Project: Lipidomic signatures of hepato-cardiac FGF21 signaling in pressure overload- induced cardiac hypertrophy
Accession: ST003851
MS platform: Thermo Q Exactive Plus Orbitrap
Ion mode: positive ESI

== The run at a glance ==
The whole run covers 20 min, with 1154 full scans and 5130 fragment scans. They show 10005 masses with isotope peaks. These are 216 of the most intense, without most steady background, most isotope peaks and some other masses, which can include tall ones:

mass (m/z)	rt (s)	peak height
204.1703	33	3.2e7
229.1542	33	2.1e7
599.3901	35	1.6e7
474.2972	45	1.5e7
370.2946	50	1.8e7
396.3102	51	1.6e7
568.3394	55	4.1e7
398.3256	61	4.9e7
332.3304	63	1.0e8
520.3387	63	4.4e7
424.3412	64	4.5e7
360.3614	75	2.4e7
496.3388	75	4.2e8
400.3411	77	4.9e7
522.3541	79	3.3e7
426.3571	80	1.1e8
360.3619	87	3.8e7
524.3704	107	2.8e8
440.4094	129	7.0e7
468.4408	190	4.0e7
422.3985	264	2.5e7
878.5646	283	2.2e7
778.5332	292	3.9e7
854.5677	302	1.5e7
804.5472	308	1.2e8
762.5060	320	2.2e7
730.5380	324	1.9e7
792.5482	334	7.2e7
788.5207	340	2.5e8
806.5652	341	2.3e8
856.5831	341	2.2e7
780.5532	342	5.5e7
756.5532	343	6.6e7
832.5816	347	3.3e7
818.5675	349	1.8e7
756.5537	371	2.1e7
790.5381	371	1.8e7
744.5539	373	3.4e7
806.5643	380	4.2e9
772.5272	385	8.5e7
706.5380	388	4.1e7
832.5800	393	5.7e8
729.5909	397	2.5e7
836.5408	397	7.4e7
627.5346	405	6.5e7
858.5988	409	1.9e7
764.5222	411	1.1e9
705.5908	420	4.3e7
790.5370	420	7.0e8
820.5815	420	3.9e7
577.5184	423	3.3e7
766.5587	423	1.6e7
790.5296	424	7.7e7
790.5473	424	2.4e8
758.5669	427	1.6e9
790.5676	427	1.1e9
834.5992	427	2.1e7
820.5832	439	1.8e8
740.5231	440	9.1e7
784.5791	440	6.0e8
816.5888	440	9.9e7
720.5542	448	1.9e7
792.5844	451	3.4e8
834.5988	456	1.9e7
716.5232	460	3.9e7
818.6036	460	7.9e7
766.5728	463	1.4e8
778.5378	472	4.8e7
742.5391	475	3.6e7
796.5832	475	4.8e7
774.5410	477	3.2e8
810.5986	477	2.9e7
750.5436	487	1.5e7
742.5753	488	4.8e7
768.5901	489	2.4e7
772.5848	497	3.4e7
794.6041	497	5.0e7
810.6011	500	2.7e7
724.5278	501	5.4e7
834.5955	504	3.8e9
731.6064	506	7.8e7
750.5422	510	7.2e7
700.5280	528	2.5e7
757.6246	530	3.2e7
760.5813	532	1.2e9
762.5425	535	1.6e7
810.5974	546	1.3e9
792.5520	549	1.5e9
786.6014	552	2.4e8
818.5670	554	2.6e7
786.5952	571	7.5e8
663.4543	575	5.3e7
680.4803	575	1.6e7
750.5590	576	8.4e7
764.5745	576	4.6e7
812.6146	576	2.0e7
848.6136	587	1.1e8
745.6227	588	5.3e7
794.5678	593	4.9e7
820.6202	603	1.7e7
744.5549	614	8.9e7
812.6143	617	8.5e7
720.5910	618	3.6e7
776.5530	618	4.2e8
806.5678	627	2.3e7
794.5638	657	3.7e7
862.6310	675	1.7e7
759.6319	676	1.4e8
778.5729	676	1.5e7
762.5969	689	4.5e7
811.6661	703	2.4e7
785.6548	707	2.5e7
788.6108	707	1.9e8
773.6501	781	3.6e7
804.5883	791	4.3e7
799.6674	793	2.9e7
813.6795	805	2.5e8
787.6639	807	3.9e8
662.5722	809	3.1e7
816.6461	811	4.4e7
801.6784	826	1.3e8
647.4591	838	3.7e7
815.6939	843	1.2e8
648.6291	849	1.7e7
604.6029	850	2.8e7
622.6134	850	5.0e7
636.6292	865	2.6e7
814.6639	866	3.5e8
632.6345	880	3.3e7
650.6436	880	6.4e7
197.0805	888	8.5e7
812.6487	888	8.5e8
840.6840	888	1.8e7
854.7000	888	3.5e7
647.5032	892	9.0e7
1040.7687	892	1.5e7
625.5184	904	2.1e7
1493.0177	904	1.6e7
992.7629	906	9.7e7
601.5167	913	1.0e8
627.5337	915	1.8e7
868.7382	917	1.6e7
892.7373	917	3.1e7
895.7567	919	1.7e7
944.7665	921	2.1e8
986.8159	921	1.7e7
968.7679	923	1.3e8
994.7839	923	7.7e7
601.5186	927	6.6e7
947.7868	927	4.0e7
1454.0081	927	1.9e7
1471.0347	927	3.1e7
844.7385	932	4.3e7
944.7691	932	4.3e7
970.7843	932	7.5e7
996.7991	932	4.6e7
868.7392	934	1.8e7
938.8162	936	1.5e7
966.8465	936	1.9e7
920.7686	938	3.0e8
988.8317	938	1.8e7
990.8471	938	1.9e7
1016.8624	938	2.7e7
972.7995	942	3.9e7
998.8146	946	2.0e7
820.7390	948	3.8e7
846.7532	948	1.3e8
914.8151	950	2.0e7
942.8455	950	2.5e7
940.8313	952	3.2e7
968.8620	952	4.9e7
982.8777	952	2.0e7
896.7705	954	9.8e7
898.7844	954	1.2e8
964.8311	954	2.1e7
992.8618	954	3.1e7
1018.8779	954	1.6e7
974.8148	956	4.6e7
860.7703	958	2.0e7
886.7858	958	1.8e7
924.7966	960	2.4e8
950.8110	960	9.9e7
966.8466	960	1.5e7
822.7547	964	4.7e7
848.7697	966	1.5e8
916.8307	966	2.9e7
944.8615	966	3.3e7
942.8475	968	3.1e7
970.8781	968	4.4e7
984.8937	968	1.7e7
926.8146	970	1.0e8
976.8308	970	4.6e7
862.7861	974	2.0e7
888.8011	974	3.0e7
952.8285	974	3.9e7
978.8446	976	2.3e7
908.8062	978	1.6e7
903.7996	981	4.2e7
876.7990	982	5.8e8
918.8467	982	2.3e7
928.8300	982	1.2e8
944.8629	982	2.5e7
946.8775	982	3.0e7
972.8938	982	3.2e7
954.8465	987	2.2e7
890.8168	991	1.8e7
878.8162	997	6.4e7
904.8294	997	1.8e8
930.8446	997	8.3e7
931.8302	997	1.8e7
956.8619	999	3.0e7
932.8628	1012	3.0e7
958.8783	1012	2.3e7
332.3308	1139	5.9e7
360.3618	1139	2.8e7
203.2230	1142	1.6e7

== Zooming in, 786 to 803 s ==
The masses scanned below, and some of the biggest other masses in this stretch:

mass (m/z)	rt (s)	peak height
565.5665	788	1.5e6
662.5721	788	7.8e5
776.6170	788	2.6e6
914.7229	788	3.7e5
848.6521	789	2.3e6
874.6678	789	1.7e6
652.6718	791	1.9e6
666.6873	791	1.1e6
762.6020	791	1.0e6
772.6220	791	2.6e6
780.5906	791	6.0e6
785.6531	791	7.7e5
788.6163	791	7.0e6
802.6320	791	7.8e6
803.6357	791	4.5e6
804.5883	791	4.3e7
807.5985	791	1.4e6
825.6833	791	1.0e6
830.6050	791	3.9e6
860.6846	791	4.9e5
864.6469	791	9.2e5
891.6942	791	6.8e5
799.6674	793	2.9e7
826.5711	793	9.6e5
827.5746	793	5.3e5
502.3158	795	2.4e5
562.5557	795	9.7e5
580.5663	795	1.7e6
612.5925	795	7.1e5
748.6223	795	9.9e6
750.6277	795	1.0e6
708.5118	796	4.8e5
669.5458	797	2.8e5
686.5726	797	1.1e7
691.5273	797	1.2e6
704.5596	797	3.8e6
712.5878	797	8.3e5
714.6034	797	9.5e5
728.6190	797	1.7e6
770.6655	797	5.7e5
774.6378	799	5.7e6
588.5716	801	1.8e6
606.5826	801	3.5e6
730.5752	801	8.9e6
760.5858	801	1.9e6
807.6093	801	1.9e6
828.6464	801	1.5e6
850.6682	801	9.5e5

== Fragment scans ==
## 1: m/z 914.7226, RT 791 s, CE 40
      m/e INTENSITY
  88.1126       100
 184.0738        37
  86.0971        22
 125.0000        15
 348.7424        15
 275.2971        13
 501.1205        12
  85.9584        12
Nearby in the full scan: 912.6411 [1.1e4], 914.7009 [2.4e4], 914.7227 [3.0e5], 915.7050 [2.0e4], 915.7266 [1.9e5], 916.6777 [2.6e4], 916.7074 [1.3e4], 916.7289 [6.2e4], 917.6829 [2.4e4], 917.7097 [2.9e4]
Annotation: Fragments with one fitting formula: 88.1126 C5H14N+, 86.0971 C5H12N+. No formula scored well. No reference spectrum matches.

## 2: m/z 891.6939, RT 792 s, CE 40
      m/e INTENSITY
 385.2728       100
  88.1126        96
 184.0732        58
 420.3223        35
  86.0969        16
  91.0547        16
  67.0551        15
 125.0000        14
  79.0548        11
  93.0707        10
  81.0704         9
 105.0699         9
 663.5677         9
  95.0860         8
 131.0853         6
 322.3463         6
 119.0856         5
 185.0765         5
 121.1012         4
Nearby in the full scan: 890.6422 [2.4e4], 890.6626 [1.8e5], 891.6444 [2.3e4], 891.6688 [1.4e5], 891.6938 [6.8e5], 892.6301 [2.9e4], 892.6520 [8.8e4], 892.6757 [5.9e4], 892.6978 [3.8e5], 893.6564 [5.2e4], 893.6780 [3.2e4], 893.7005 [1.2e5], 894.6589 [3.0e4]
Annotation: A weak lead: PC O-44:7, C52H92NO7P, [M+NH4]+. This ion alone may not settle the call.
Annotated peaks:
- 67.0551 C5H7+
- 79.0548 C6H7+
- 81.0704 C6H9+
- 86.0969 C5H12N+
- 88.1126 C5H14N+
- 91.0547 C7H7+
- 93.0707 C7H9+
- 95.0860 C7H11+
- 105.0699 C8H9+
- 119.0856 C9H11+
- 121.1012 C9H13+
- 125.0000 C2H6O4P+
- 131.0853 C10H11+
- 184.0732 C5H15NO4P+
- 322.3463 C22H44N+

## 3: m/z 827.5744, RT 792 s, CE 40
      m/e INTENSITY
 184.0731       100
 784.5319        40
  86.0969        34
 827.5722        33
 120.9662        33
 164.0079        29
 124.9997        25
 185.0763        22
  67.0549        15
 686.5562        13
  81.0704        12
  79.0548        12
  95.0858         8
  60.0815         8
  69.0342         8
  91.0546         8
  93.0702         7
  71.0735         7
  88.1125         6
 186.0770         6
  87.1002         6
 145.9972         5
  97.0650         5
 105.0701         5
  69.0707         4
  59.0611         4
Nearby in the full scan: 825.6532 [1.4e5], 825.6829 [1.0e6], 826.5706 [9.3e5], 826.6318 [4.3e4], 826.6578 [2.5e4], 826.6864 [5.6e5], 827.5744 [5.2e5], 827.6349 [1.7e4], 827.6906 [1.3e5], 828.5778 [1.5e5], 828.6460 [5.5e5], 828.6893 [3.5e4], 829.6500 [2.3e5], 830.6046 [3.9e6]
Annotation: Ion formula probably C47H82NNaO7P+. What was isolated is the M+1 isotope of that ion.

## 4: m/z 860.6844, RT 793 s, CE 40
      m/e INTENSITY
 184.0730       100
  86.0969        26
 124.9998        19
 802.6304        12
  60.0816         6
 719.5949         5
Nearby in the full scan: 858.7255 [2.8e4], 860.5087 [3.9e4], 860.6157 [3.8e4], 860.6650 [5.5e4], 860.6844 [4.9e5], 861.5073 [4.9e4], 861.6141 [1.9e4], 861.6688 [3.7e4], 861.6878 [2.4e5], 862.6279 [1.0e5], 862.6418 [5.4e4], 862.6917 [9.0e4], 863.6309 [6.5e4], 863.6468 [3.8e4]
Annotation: Fragments with one fitting formula: 86.0969 C5H12N+, 60.0816 C3H10N+. No formula scored well. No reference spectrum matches.

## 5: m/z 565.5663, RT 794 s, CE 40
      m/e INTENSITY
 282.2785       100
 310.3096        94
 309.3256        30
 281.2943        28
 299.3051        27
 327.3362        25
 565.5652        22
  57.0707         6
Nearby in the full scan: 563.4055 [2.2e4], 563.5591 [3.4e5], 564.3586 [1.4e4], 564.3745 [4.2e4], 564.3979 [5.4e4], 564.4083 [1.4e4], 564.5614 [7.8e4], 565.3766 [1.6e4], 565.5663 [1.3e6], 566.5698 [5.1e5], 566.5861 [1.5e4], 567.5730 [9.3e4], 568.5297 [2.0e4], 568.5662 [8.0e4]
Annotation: Likely N-[2-(hexadecanoylamino)ethyl]octadecanamide, CCCCCCCCCCCCCCCCCC(=O)NCCNC(=O)CCCCCCCCCCCCCCC or a close isomer (C36H72N2O2, [M+H]+). Likely class: Fatty Acyls.
Annotated peaks:
- 57.0707 C4H9+
- 281.2943 C18H37N2+
- 282.2785 C18H36NO+
- 299.3051 C18H39N2O+
- 309.3256 C20H41N2+
- 310.3096 C20H40NO+
- 327.3362 C20H43N2O+
- 565.5652 precursor

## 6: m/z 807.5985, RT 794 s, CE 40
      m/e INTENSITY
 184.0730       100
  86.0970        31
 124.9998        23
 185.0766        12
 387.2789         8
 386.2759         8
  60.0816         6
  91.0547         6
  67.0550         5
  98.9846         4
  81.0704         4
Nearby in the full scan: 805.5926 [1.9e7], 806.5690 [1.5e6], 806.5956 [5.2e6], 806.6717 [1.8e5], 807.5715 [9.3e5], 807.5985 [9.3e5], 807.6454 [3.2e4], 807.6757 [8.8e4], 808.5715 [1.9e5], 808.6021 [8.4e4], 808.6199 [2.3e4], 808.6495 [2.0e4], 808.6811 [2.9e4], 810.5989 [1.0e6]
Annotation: A weak lead: PC O-38:7, C46H80NO7P, [M+NH4]+. This ion alone may not settle the call. The spectrum may be mixed.
Annotated peaks:
- 60.0816 C3H10N+
- 67.0550 C5H7+
- 81.0704 C6H9+
- 86.0970 C5H12N+
- 91.0547 C7H7+
- 98.9846 H4O4P+
- 124.9998 C2H6O4P+
- 184.0730 C5H15NO4P+

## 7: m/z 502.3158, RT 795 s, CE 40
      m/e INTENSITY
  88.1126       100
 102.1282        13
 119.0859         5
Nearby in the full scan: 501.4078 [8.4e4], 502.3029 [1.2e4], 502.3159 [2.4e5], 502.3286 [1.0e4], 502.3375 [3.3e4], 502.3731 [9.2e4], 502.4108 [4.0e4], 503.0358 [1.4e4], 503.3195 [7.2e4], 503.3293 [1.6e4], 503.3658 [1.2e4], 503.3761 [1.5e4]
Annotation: Fragments with one fitting formula: 119.0859 C9H11+, 102.1282 C6H16N+, 88.1126 C5H14N+. Candidate ion formulas, none certain: C29H44NO6+ 0.55. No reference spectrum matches.

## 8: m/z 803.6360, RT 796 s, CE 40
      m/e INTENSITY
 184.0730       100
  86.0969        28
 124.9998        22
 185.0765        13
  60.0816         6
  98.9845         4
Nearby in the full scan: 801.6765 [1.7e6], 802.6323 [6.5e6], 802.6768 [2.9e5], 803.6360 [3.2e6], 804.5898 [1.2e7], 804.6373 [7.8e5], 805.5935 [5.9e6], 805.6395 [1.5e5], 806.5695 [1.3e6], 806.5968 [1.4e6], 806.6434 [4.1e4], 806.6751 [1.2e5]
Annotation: Ion formula probably C46H89N2NaO5P+. This ion alone may not settle the call.
Annotated peaks:
- 60.0816 C3H10N+
- 86.0969 C5H12N+

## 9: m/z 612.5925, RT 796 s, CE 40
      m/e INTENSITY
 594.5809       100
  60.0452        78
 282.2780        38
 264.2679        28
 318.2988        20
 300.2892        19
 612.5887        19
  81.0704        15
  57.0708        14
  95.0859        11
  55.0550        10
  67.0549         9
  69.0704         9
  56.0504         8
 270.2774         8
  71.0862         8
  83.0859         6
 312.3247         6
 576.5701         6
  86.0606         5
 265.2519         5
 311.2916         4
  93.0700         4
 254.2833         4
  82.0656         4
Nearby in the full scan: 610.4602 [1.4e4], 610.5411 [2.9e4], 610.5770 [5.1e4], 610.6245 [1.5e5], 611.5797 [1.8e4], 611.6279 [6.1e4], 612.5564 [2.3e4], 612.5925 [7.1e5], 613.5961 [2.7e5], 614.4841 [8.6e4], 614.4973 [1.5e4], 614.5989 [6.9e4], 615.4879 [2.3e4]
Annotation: A weak lead: Cer 38:0;O3, C38H77NO4, [M+H]+.
Annotated peaks:
- 55.0550 C4H7+
- 56.0504 C3H6N+
- 57.0708 C4H9+
- 60.0452 C2H6NO+
- 67.0549 C5H7+
- 69.0704 C5H9+
- 71.0862 C5H11+
- 81.0704 C6H9+
- 82.0656 C5H8N+
- 83.0859 C6H11+
- 86.0606 C4H8NO+
- 93.0700 C7H9+
- 95.0859 C7H11+
- 264.2679 C18H34N+
- 265.2519 C18H33O+
- 300.2892 C18H38NO2+
- 576.5701 C38H74NO2+ (2 H2O lost)
- 594.5809 C38H76NO3+ (H2O lost)
- 612.5887 precursor

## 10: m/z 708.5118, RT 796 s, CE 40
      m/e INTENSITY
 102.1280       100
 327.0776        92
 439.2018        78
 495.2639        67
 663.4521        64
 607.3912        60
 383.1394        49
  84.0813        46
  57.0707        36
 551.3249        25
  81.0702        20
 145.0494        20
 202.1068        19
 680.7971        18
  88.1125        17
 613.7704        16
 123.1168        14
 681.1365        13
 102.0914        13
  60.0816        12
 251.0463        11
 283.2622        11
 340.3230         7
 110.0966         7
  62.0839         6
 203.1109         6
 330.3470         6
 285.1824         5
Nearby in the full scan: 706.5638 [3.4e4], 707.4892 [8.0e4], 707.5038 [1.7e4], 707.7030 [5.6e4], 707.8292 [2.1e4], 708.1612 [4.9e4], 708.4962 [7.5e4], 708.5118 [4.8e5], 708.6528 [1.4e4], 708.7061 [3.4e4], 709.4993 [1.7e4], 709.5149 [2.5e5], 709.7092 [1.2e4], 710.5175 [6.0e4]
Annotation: Fragments with one fitting formula: 123.1168 C9H15+, 110.0966 C7H12N+, 102.1280 C6H16N+, 88.1125 C5H14N+, 84.0813 C5H10N+, 81.0702 C6H9+, 60.0816 C3H10N+, 57.0707 C4H9+. Candidate ion formulas, none certain: C37H76NO7P2+ 0.30. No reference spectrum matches.

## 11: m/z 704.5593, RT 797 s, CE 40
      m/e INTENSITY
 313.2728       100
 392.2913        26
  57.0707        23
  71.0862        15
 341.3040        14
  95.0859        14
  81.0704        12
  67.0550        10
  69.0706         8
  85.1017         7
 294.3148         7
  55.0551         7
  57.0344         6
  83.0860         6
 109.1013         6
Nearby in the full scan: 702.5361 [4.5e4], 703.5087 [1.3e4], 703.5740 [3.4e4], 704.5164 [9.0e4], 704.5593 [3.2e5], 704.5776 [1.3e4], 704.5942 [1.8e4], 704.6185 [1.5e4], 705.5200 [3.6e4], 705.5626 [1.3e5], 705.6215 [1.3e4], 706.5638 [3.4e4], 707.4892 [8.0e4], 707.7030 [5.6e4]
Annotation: The ion is C39H79NO7P+.

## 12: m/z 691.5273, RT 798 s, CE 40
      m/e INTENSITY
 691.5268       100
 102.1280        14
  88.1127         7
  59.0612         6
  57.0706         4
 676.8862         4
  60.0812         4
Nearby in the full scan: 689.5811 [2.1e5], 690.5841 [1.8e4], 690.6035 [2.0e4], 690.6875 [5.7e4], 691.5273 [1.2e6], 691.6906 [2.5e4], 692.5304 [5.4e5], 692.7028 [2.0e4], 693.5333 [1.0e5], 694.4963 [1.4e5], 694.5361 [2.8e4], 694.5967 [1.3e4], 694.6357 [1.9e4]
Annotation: Ion formula probably C43H72NaO5+. This ion alone may not settle the call.

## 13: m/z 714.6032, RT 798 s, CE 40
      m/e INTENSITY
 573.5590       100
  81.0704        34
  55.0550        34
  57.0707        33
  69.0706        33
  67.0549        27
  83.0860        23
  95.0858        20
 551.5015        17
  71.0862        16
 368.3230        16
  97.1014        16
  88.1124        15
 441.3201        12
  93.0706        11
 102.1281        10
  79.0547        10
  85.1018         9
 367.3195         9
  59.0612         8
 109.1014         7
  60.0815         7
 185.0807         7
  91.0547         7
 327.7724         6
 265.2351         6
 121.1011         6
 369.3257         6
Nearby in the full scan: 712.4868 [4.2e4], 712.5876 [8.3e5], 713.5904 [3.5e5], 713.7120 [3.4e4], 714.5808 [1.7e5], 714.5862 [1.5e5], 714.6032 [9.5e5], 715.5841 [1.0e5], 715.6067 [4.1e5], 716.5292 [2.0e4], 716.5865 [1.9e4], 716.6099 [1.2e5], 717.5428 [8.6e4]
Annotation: Fragments with one fitting formula: 121.1011 C9H13+, 109.1014 C8H13+, 102.1281 C6H16N+, 97.1014 C7H13+, 95.0858 C7H11+, 93.0706 C7H9+, 91.0547 C7H7+, 88.1124 C5H14N+, 85.1018 C6H13+, 83.0860 C6H11+, 81.0704 C6H9+, 79.0547 C6H7+, 71.0862 C5H11+, 69.0706 C5H9+, 67.0549 C5H7+, 60.0815 C3H10N+, 59.0612 C2H7N2+, 57.0707 C4H9+, 55.0550 C4H7+. No formula scored well. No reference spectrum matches.

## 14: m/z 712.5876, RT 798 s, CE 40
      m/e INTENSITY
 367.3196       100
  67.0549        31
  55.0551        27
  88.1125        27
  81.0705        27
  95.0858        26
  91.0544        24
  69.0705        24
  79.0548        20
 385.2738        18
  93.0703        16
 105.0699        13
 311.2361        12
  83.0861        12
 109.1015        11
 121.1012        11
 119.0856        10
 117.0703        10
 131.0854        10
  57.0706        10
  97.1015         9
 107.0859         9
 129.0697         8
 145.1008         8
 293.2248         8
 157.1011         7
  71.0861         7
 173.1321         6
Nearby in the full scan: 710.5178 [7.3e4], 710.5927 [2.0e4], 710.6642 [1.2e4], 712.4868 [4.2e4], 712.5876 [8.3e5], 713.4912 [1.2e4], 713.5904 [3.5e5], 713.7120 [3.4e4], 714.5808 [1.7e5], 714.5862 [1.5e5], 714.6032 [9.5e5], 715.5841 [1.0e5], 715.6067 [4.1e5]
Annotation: The ion is C45H78NO5+. Likely class: Glycerolipids.
Annotated peaks:
- 55.0551 C4H7+
- 57.0706 C4H9+
- 67.0549 C5H7+
- 69.0705 C5H9+
- 71.0861 C5H11+
- 79.0548 C6H7+
- 81.0705 C6H9+
- 83.0861 C6H11+
- 91.0544 C7H7+
- 93.0703 C7H9+
- 95.0858 C7H11+
- 97.1015 C7H13+
- 105.0699 C8H9+
- 107.0859 C8H11+
- 109.1015 C8H13+
- 117.0703 C9H9+
- 119.0856 C9H11+
- 121.1012 C9H13+
- 129.0697 C10H9+
- 131.0854 C10H11+
- 145.1008 C11H13+
- 157.1011 C12H13+
- 173.1321 C13H17+
- 311.2361 C22H31O+
- 385.2738 C25H37O3+

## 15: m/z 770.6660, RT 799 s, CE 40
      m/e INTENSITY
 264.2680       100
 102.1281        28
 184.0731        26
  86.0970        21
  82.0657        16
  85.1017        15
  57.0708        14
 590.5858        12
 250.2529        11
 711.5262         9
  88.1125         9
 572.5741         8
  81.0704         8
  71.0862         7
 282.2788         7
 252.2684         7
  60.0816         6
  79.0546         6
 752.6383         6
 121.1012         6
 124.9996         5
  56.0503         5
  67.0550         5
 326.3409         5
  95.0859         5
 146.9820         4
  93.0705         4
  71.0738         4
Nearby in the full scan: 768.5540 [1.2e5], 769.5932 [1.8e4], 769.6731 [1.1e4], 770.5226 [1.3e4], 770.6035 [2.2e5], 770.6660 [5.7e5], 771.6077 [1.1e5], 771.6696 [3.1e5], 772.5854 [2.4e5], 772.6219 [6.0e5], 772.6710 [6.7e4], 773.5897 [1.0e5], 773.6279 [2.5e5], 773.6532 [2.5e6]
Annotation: Fragments with one fitting formula: 121.1012 C9H13+, 102.1281 C6H16N+, 88.1125 C5H14N+, 86.0970 C5H12N+, 85.1017 C6H13+, 82.0657 C5H8N+, 81.0704 C6H9+, 79.0546 C6H7+, 71.0862 C5H11+, 67.0550 C5H7+, 60.0816 C3H10N+, 57.0708 C4H9+, 56.0503 C3H6N+. No formula scored well. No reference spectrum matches.

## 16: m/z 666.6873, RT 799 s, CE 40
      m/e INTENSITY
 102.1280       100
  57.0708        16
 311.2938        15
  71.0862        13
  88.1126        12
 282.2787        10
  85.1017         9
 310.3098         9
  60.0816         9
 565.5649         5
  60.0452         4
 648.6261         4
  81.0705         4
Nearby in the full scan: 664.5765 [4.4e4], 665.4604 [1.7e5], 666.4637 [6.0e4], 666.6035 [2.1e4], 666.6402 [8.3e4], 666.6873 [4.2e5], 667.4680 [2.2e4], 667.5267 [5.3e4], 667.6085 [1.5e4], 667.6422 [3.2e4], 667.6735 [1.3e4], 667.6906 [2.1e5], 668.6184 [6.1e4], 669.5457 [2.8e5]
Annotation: Fragments with one fitting formula: 102.1280 C6H16N+, 88.1126 C5H14N+, 85.1017 C6H13+, 71.0862 C5H11+, 60.0816 C3H10N+, 57.0708 C4H9+. Candidate ion formulas, none certain: C47H88N+ 0.15. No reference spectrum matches.

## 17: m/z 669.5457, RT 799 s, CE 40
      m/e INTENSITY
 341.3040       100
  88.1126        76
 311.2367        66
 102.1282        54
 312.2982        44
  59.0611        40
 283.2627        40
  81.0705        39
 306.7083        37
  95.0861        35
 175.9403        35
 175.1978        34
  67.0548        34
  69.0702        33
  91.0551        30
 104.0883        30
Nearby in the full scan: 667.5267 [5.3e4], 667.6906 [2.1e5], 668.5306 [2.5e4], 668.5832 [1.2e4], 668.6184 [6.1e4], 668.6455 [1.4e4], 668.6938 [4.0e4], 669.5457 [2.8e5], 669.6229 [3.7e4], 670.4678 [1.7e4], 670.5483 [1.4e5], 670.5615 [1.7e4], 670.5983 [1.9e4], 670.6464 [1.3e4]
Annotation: Comes out with scan 12, and together they fit one molecule, C43H72O5, as [M+Na]+ there and [M+H]+ here. That would make the ion C43H73O5+.

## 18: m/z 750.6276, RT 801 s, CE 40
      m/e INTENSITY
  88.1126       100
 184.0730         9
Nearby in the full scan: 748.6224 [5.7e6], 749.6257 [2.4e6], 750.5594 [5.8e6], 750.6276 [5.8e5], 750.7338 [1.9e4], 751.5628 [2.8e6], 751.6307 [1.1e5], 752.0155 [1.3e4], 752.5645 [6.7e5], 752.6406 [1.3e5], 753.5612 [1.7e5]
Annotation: A weak lead: PC O-34:0, C42H86NO7P, [M+H]+. What was isolated is the M+2 isotope of that ion. The spectrum may be mixed.

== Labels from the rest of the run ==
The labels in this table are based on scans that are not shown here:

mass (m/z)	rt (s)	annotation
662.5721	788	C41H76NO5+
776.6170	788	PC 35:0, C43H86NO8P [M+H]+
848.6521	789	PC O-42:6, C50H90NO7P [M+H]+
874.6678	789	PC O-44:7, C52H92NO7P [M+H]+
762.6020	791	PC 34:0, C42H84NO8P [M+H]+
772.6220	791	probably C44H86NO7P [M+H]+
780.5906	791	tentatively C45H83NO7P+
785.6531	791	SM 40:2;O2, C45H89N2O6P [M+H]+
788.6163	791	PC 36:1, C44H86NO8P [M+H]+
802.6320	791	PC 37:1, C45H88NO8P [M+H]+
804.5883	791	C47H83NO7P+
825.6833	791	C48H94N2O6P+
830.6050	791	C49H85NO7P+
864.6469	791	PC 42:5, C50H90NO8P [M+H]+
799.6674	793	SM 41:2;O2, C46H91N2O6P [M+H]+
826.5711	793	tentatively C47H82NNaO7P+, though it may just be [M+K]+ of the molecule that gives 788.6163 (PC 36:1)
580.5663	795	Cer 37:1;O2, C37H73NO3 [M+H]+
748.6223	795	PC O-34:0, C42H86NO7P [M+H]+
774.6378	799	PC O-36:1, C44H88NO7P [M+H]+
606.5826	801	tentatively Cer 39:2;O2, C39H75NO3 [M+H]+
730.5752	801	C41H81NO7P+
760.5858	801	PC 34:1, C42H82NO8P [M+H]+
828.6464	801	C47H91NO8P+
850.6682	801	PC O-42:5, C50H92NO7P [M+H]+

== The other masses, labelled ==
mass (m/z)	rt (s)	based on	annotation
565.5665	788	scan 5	likely N-[2-(hexadecanoylamino)ethyl]octadecanamide or an isomer, C36H72N2O2 [M+H]+, usually a lab contaminant
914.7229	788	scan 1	unknown
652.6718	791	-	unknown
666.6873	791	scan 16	unknown
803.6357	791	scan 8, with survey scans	probably an isotope peak of 802.6320, and not the ion that its scan alone suggests
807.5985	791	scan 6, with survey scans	probably an isotope peak of 804.5883, and not the ion that its scan alone suggests
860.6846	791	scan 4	unknown
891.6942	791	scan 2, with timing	probably [M+NH4]+ of the molecule that gives 874.6678 (PC O-44:7)
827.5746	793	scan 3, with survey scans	probably an isotope peak of 826.5711
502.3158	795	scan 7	unknown
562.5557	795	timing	probably [M+H-H2O]+ of the molecule that gives 580.5663 (Cer 37:1;O2)
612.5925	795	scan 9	tentatively Cer 38:0;O3, C38H77NO4 [M+H]+
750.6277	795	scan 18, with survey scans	probably an isotope peak of 748.6223
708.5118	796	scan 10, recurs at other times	unknown (perhaps background, or a peak's tail)
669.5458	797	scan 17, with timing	probably [M+H]+ of the molecule that gives 691.5273 (tentatively C43H72O5)
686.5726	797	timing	probably [M+NH4]+ of the molecule that gives 691.5273 (tentatively C43H72O5)
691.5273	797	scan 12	tentatively C43H72NaO5+, which with 669.5458 and 686.5726 fits [M+Na]+ of C43H72O5
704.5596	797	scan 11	probably C39H79NO7P+
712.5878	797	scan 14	C45H78NO5+
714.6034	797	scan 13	unknown
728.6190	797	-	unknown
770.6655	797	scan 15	unknown
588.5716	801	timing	probably [M+H-H2O]+ of the molecule that gives 606.5826 (tentatively Cer 39:2;O2)
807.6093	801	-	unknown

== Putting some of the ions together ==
- At 789 s, 2 masses probably come from one molecule, PC O-44:7 (C52H92NO7P): 874.6678 [M+H]+ and 891.6942 [M+NH4]+.
- At 795 s, 2 masses probably come from one molecule, Cer 37:1;O2 (C37H73NO3): 580.5663 [M+H]+ and 562.5557 [M+H-H2O]+.
- At 797 s, 3 masses probably come from one molecule, C43H72O5: 691.5273 [M+Na]+, 669.5458 [M+H]+ and 686.5726 [M+NH4]+.
- At 801 s, 2 masses probably come from one molecule, tentatively Cer 39:2;O2 (C39H75NO3): 606.5826 [M+H]+ and 588.5716 [M+H-H2O]+.